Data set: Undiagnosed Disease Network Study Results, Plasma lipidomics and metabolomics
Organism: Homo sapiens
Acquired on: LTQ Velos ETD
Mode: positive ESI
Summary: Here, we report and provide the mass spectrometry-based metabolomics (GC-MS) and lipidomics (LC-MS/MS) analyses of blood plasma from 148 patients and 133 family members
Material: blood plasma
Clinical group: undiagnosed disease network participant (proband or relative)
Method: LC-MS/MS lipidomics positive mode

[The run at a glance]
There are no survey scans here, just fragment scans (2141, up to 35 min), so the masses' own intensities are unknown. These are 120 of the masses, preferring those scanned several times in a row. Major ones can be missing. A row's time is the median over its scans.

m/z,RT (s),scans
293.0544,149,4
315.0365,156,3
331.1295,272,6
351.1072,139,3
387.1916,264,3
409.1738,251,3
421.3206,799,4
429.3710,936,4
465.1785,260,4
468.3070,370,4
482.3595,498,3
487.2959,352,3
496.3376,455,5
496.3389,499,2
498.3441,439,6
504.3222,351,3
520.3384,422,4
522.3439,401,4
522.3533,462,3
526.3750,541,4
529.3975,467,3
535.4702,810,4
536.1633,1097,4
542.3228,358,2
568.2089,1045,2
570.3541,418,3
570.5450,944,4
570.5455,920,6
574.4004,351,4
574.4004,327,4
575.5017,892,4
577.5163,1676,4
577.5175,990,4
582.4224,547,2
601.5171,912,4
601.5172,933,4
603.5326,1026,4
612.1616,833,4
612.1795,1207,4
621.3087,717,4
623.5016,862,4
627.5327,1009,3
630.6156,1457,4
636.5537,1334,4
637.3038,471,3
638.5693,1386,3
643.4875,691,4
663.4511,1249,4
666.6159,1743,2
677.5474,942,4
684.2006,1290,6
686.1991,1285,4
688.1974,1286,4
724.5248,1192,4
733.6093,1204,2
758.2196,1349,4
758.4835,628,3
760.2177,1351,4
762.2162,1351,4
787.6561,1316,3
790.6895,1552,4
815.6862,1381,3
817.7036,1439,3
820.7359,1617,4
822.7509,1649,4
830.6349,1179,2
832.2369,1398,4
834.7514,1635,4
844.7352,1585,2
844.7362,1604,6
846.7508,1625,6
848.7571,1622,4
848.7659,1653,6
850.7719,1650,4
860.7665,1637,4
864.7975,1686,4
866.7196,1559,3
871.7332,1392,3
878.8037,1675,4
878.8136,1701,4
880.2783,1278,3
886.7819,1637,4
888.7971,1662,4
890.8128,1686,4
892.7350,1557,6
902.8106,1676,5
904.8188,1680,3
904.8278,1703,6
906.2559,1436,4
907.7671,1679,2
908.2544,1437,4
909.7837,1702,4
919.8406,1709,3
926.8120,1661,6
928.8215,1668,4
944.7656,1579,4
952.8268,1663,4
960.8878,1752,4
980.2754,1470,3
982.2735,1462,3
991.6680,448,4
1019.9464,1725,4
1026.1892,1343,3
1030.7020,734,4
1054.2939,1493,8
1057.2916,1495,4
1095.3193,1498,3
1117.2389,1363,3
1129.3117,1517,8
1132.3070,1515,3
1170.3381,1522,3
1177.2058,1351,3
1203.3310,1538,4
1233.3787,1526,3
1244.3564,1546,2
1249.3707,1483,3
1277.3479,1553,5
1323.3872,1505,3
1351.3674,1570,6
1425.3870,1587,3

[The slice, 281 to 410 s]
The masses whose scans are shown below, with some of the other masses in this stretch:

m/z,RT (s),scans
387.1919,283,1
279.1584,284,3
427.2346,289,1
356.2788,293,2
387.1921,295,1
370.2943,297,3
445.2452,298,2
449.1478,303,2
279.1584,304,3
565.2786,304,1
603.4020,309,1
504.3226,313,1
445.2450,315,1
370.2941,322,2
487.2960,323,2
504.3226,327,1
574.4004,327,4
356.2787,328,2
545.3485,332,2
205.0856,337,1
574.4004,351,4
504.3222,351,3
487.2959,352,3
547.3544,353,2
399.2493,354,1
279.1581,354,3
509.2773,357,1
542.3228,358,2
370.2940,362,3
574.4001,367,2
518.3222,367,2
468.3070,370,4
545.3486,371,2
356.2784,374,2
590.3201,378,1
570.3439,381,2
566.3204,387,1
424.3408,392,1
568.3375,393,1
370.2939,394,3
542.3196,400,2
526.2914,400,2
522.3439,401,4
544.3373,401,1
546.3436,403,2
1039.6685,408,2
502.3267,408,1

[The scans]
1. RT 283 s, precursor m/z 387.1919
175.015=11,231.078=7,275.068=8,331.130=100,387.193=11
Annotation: Mass differences fit C4H8 to 331.130. Candidate ion formulas, none certain: C19H32O6P+ 0.44.

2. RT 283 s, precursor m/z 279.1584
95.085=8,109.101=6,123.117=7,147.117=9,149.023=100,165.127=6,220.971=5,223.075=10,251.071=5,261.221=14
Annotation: Likely formula C16H22O4 ([M+H]+, ion C16H23O4+). Confidence 0.94.
Assigned peaks:
95.085 C7H11+ (C9H12O4 lost)
109.101 C8H13+ (C8H10O4 lost)
123.117 C9H15+ (C7H8O4 lost)
147.117 C11H15+ (C5H8O4 lost)
149.023 C8H5O3+ (C8H18O lost)
165.127 C11H17O+ (C5H6O3 lost)

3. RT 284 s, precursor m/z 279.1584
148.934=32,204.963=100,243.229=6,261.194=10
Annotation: Tentative composition C16H23O4+. A better scan would help confirm this. Much of the strong signal is not assigned to this ion.

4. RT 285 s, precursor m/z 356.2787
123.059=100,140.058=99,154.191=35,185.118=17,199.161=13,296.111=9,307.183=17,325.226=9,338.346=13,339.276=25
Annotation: Tentative composition C20H38NO4+. A better scan would help confirm this. Much of the strong signal is not assigned to this ion.

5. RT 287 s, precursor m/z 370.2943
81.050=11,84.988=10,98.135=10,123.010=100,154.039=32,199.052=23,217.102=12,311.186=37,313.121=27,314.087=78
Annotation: Tentative composition C21H40NO4+. A better scan would help confirm this. Much of the strong signal is not assigned to this ion.

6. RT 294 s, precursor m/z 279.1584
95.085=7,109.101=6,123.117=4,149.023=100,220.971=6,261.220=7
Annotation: [M+H]+ of C16H22O4; a weak lead is Dibutyl phthalate, CCCCOC(=O)c1ccccc1C(=O)OCCCC or something close to it. Confidence 0.50.
Assigned peaks:
95.085 C7H11+ (C9H12O4 lost)
109.101 C8H13+ (C8H10O4 lost)
149.023 C8H5O3+ (C8H18O lost)

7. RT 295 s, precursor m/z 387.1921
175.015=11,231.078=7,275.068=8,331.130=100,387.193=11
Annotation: Mass differences fit C4H8 to 331.130. Candidate ion formulas, none certain: C19H32O6P+ 0.20.

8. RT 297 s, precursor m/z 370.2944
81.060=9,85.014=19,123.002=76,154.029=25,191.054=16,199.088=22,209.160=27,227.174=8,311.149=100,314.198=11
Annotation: Composition C21H40NO4+; not identified further. A better scan would help confirm this. Much of the strong signal is not assigned to this ion.

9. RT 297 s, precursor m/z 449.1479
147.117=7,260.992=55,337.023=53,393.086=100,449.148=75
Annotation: Mass differences fit C4H8 to 393.086. Fragments with one fitting formula: 147.117 C11H15+. Candidate ion formulas, none certain: C19H31O8P2+ 0.20.

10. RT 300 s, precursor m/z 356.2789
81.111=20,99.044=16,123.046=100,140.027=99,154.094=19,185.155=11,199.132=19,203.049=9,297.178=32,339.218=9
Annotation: Tentative composition C20H38NO4+. A better scan would help confirm this.

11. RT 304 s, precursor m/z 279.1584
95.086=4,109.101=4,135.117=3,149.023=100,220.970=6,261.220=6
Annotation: [M+H]+ of C16H22O4; a weak lead is Dibutyl phthalate, CCCCOC(=O)c1ccccc1C(=O)OCCCC or something close to it. Confidence 0.51. Likely class: Benzene and substituted derivatives.
Assigned peaks:
95.086 C7H11+ (C9H12O4 lost)
149.023 C8H5O3+ (C8H18O lost)

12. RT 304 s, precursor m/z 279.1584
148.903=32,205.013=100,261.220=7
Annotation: Composition C16H23O4+; not identified further. A better scan would help confirm this. Much of the strong signal is not assigned to this ion.

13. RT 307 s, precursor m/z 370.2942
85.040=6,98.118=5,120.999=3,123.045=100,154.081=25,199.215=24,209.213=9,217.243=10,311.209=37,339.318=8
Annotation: Tentative composition C21H40NO4+. Confidence 0.66.
Assigned peaks:
123.045 C7H7O2+

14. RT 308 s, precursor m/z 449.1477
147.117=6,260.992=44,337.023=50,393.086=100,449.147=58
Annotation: Mass differences fit C4H8 to 393.086. Fragments with one fitting formula: 147.117 C11H15+.

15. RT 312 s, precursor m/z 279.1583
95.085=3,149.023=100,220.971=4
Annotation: [M+H]+ of C16H22O4; a weak lead is Dibutyl phthalate, CCCCOC(=O)c1ccccc1C(=O)OCCCC or something close to it. Confidence 0.52.
Assigned peaks:
149.023 C8H5O3+ (C8H18O lost)

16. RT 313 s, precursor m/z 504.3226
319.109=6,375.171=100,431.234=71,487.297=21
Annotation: Tentative composition C29H47NO4P+. Confidence 0.59.
Assigned peaks:
319.109 C17H20O4P+ (C12H27N lost)
375.171 C21H28O4P+ (C8H19N lost)
431.234 C25H36O4P+ (C4H11N lost)
487.297 C29H44O4P+ (NH3 lost)
Ranked candidates for C29H43O4P [M+NH4]+:
CC(C)(C)c1cc2c(c(C(C)(C)C)c1)OP(=O)(O)Oc1c(cc(C(C)(C)C)cc1C(C)(C)C)C2, p=47%
not listed, p=53%

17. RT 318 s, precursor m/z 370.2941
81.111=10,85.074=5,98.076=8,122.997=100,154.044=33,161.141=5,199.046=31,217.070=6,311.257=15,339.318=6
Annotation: Tentative composition C21H40NO4+. A better scan would help confirm this. Much of the strong signal is not assigned to this ion.

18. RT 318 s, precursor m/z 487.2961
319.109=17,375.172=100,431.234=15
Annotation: Tentatively CC(C)(C)c1cc2c(c(C(C)(C)C)c1)OP(=O)(O)Oc1c(cc(C(C)(C)C)cc1C(C)(C)C)C2 (C29H43O4P, [M+H]+). Confidence 0.54.
Assigned peaks:
319.109 C17H20O4P+ (C12H24 lost)
375.172 C21H28O4P+ (C8H16 lost)
431.234 C25H36O4P+ (C4H8 lost)
Ranked candidates for C29H43O4P [M+H]+:
CC(C)(C)c1cc2c(c(C(C)(C)C)c1)OP(=O)(O)Oc1c(cc(C(C)(C)C)cc1C(C)(C)C)C2, p=54%
CC(C)(C)c1ccc2c(C(C)(C)C)c1Cc1c(C(C)(C)C)ccc(c1C(C)(C)C)OP(=O)(O)O2, p=4%
COP1(=O)Oc2c(cc(C(C)(C)C)cc2C(C)(C)C)-c2cc(C(C)(C)C)cc(C(C)(C)C)c2O1, p=4%
CC(C)(C)c1cc2c(c(C(C)(C)C)c1)Cc1c(cc(C(C)(C)C)cc1C(C)(C)C)OP(=O)(O)O2, p=4%
not listed, p=34%

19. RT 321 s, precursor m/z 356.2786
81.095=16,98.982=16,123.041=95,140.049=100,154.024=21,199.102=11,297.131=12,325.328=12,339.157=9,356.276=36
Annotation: Tentative composition C20H38NO4+. A better scan would help confirm this. Much of the strong signal is not assigned to this ion.

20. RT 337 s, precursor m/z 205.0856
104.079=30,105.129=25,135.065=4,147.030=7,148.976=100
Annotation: Tentative composition C12H13O3+. A better scan would help confirm this. Much of the strong signal is not assigned to this ion.

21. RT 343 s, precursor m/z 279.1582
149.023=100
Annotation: [M+H]+ of C16H22O4; a weak lead is Dibutyl phthalate, CCCCOC(=O)c1ccccc1C(=O)OCCCC or something close to it. Confidence 0.51.
Assigned peaks:
149.023 C8H5O3+ (C8H18O lost)

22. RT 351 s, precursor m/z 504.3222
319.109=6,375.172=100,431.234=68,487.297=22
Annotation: Tentative composition C29H47NO4P+. Confidence 0.59.
Assigned peaks:
319.109 C17H20O4P+ (C12H27N lost)
375.172 C21H28O4P+ (C8H19N lost)
431.234 C25H36O4P+ (C4H11N lost)
487.297 C29H44O4P+ (NH3 lost)
Ranked candidates for C29H43O4P [M+NH4]+:
CC(C)(C)c1cc2c(c(C(C)(C)C)c1)OP(=O)(O)Oc1c(cc(C(C)(C)C)cc1C(C)(C)C)C2, p=47%
not listed, p=53%

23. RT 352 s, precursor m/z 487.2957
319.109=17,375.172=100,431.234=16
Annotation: Tentatively CC(C)(C)c1cc2c(c(C(C)(C)C)c1)OP(=O)(O)Oc1c(cc(C(C)(C)C)cc1C(C)(C)C)C2 (C29H43O4P, [M+H]+). Confidence 0.53.
Assigned peaks:
319.109 C17H20O4P+ (C12H24 lost)
375.172 C21H28O4P+ (C8H16 lost)
431.234 C25H36O4P+ (C4H8 lost)
Ranked candidates for C29H43O4P [M+H]+:
CC(C)(C)c1cc2c(c(C(C)(C)C)c1)OP(=O)(O)Oc1c(cc(C(C)(C)C)cc1C(C)(C)C)C2, p=53%
CC(C)(C)c1ccc2c(C(C)(C)C)c1Cc1c(C(C)(C)C)ccc(c1C(C)(C)C)OP(=O)(O)O2, p=4%
COP1(=O)Oc2c(cc(C(C)(C)C)cc2C(C)(C)C)-c2cc(C(C)(C)C)cc(C(C)(C)C)c2O1, p=4%
CC(C)(C)c1cc2c(c(C(C)(C)C)c1)Cc1c(cc(C(C)(C)C)cc1C(C)(C)C)OP(=O)(O)O2, p=4%
not listed, p=35%

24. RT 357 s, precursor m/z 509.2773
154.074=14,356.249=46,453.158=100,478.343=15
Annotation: Composition C29H43NaO4P+; not identified further. Another ion of the same compound would help confirm this.

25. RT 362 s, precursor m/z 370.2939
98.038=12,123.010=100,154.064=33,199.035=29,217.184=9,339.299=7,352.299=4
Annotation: Composition C21H40NO4+; not identified further. A better scan would help confirm this. Much of the strong signal is not assigned to this ion.

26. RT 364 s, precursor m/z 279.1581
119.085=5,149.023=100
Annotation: Likely formula C16H22O4 ([M+H]+, ion C16H23O4+). Confidence 0.90. Likely class: Benzene and substituted derivatives.
Assigned peaks:
119.085 C9H11+ (C7H12O4 lost)
149.023 C8H5O3+ (C8H18O lost)

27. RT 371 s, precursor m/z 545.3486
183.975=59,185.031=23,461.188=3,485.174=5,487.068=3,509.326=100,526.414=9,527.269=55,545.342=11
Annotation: Tentative composition C29H53O7S+. Much of the strong signal is not assigned to this ion.

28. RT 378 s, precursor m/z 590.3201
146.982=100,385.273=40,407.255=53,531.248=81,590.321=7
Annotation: Probably LPC 22:6, C30H50NO7P, as [M+Na]+. Confidence 0.76.
Assigned peaks:
146.982 C2H5NaO4P+
385.273 C25H37O3+
531.248 C27H41NaO7P+ (C3H9N lost)
590.321 C30H50NNaO7P+ precursor

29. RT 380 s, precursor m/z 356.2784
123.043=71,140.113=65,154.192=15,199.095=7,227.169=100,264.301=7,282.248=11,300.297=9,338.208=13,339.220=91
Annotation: Tentative composition C20H38NO4+. Much of the strong signal is not assigned to this ion.

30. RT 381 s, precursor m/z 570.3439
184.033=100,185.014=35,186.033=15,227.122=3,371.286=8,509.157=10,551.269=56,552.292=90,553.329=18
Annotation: Tentative composition C30H51NO7P+. The selected precursor is its M+2 isotope peak.

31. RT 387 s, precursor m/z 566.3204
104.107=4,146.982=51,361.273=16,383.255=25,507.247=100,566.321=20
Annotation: Probably LPC 20:4, C28H50NO7P, as [M+Na]+. Confidence 0.85.
Assigned peaks:
104.107 C5H14NO+
146.982 C2H5NaO4P+
361.273 C23H37O3+
507.247 C25H41NaO7P+ (C3H9N lost)
566.321 C28H50NNaO7P+ precursor

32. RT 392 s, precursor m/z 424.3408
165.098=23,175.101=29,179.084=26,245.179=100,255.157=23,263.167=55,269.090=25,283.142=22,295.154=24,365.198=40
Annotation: Tentative composition C25H46NO4+. A better scan would help confirm this. Much of the strong signal is not assigned to this ion.

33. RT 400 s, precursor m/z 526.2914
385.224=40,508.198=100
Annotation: Composition C27H45NO7P+; not identified further. A better scan would help confirm this. Much of the strong signal is not assigned to this ion.

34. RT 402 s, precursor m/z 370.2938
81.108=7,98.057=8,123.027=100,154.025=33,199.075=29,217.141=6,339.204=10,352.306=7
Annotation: Composition C21H40NO4+; not identified further. A better scan would help confirm this.

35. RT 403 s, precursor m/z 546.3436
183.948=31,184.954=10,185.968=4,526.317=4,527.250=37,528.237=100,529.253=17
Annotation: Composition C28H51NO7P+; not identified further. The selected precursor is its M+2 isotope peak.

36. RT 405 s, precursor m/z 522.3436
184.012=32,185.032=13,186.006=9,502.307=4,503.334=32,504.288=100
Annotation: Tentative composition C26H51NO7P+. The selected precursor is its M+2 isotope peak.

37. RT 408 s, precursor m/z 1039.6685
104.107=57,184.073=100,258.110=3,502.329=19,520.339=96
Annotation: Tentative composition C52H101N2O14P2+. Confidence 0.84.
Assigned peaks:
104.107 C5H14NO+
184.073 C5H15NO4P+

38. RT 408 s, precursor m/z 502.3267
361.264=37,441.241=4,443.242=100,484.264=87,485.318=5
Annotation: Tentative composition C26H49NO6P+. A better scan would help confirm this.

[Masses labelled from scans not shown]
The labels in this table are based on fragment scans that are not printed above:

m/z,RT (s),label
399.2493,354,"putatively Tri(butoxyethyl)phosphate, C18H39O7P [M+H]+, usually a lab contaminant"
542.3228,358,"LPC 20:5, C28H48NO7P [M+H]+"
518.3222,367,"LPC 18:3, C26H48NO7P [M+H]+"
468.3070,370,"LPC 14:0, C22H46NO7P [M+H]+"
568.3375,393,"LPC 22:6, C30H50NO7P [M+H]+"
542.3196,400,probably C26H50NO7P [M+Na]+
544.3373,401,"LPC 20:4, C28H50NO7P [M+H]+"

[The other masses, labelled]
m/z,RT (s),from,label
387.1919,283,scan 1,no label
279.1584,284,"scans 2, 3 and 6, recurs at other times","tentatively Dibutyl phthalate or an isomer, C16H22O4 [M+H]+, usually a lab contaminant (perhaps background, or a peak's tail)"
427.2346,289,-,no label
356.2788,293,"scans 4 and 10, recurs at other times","tentatively C20H38NO4+ (the spectrum may be mixed) (perhaps background, or a peak's tail)"
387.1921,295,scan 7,no label
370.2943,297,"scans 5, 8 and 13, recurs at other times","tentatively C21H40NO4+ (the spectrum may be mixed) (perhaps background, or a peak's tail)"
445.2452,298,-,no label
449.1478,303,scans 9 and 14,no label
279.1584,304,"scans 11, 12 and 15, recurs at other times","tentatively Dibutyl phthalate or an isomer, C16H22O4 [M+H]+, usually a lab contaminant (perhaps background, or a peak's tail)"
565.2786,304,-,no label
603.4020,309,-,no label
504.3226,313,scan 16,tentatively C29H47NO4P+
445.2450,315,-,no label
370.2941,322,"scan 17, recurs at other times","tentatively C21H40NO4+ (the spectrum may be mixed) (perhaps background, or a peak's tail)"
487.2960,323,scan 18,"tentatively CC(C)(C)c1cc2c(c(C(C)(C)C)c1)OP(=O)(O)Oc1c(cc(C(C)(C)C)cc1C(C)(C)C)C2, C29H43O4P [M+H]+, usually a lab contaminant"
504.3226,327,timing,"probably [M+NH4]+ of the molecule that gives 487.2960 (C29H43O4P), usually a lab contaminant"
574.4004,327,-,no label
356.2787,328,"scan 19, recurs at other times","tentatively C20H38NO4+ (the spectrum may be mixed) (perhaps background, or a peak's tail)"
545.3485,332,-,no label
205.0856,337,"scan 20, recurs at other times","tentatively C12H13O3+ (the spectrum may be mixed) (perhaps background, or a peak's tail)"
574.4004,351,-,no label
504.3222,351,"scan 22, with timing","probably [M+NH4]+ of the molecule that gives 487.2959 (C29H43O4P), usually a lab contaminant"
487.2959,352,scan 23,"tentatively CC(C)(C)c1cc2c(c(C(C)(C)C)c1)OP(=O)(O)Oc1c(cc(C(C)(C)C)cc1C(C)(C)C)C2, C29H43O4P [M+H]+, usually a lab contaminant"
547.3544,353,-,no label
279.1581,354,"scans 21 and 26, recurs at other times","tentatively Dibutyl phthalate or an isomer, C16H22O4 [M+H]+, usually a lab contaminant (perhaps background, or a peak's tail)"
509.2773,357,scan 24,probably C29H43NaO4P+
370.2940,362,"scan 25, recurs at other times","probably C21H40NO4+ (the spectrum may be mixed) (perhaps background, or a peak's tail)"
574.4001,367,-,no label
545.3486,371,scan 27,tentatively C29H53O7S+ (the spectrum may be mixed)
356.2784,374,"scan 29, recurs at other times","tentatively C20H38NO4+ (the spectrum may be mixed) (perhaps background, or a peak's tail)"
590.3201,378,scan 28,"likely LPC 22:6, C30H50NO7P [M+Na]+"
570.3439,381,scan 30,perhaps an isotope peak of C30H51NO7P+
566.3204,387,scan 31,"likely LPC 20:4, C28H50NO7P [M+Na]+"
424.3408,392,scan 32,tentatively C25H46NO4+ (the spectrum may be mixed)
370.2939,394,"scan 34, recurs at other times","probably C21H40NO4+ (perhaps background, or a peak's tail)"
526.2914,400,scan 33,probably C27H45NO7P+ (the spectrum may be mixed)
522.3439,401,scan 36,perhaps an isotope peak of C26H51NO7P+
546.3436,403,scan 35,perhaps an isotope peak of C28H51NO7P+
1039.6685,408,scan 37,tentatively C52H101N2O14P2+
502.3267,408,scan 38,tentatively C26H49NO6P+

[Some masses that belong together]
- At 323 s, 2 masses probably come from one molecule, tentatively CC(C)(C)c1cc2c(c(C(C)(C)C)c1)OP(=O)(O)Oc1c(cc(C(C)(C)C)cc1C(C)(C)C)C2 (C29H43O4P), usually a lab contaminant: 487.2960 [M+H]+ and 504.3226 [M+NH4]+.
- At 352 s, 2 masses probably come from one molecule, tentatively CC(C)(C)c1cc2c(c(C(C)(C)C)c1)OP(=O)(O)Oc1c(cc(C(C)(C)C)cc1C(C)(C)C)C2 (C29H43O4P), usually a lab contaminant: 487.2959 [M+H]+ and 504.3222 [M+NH4]+.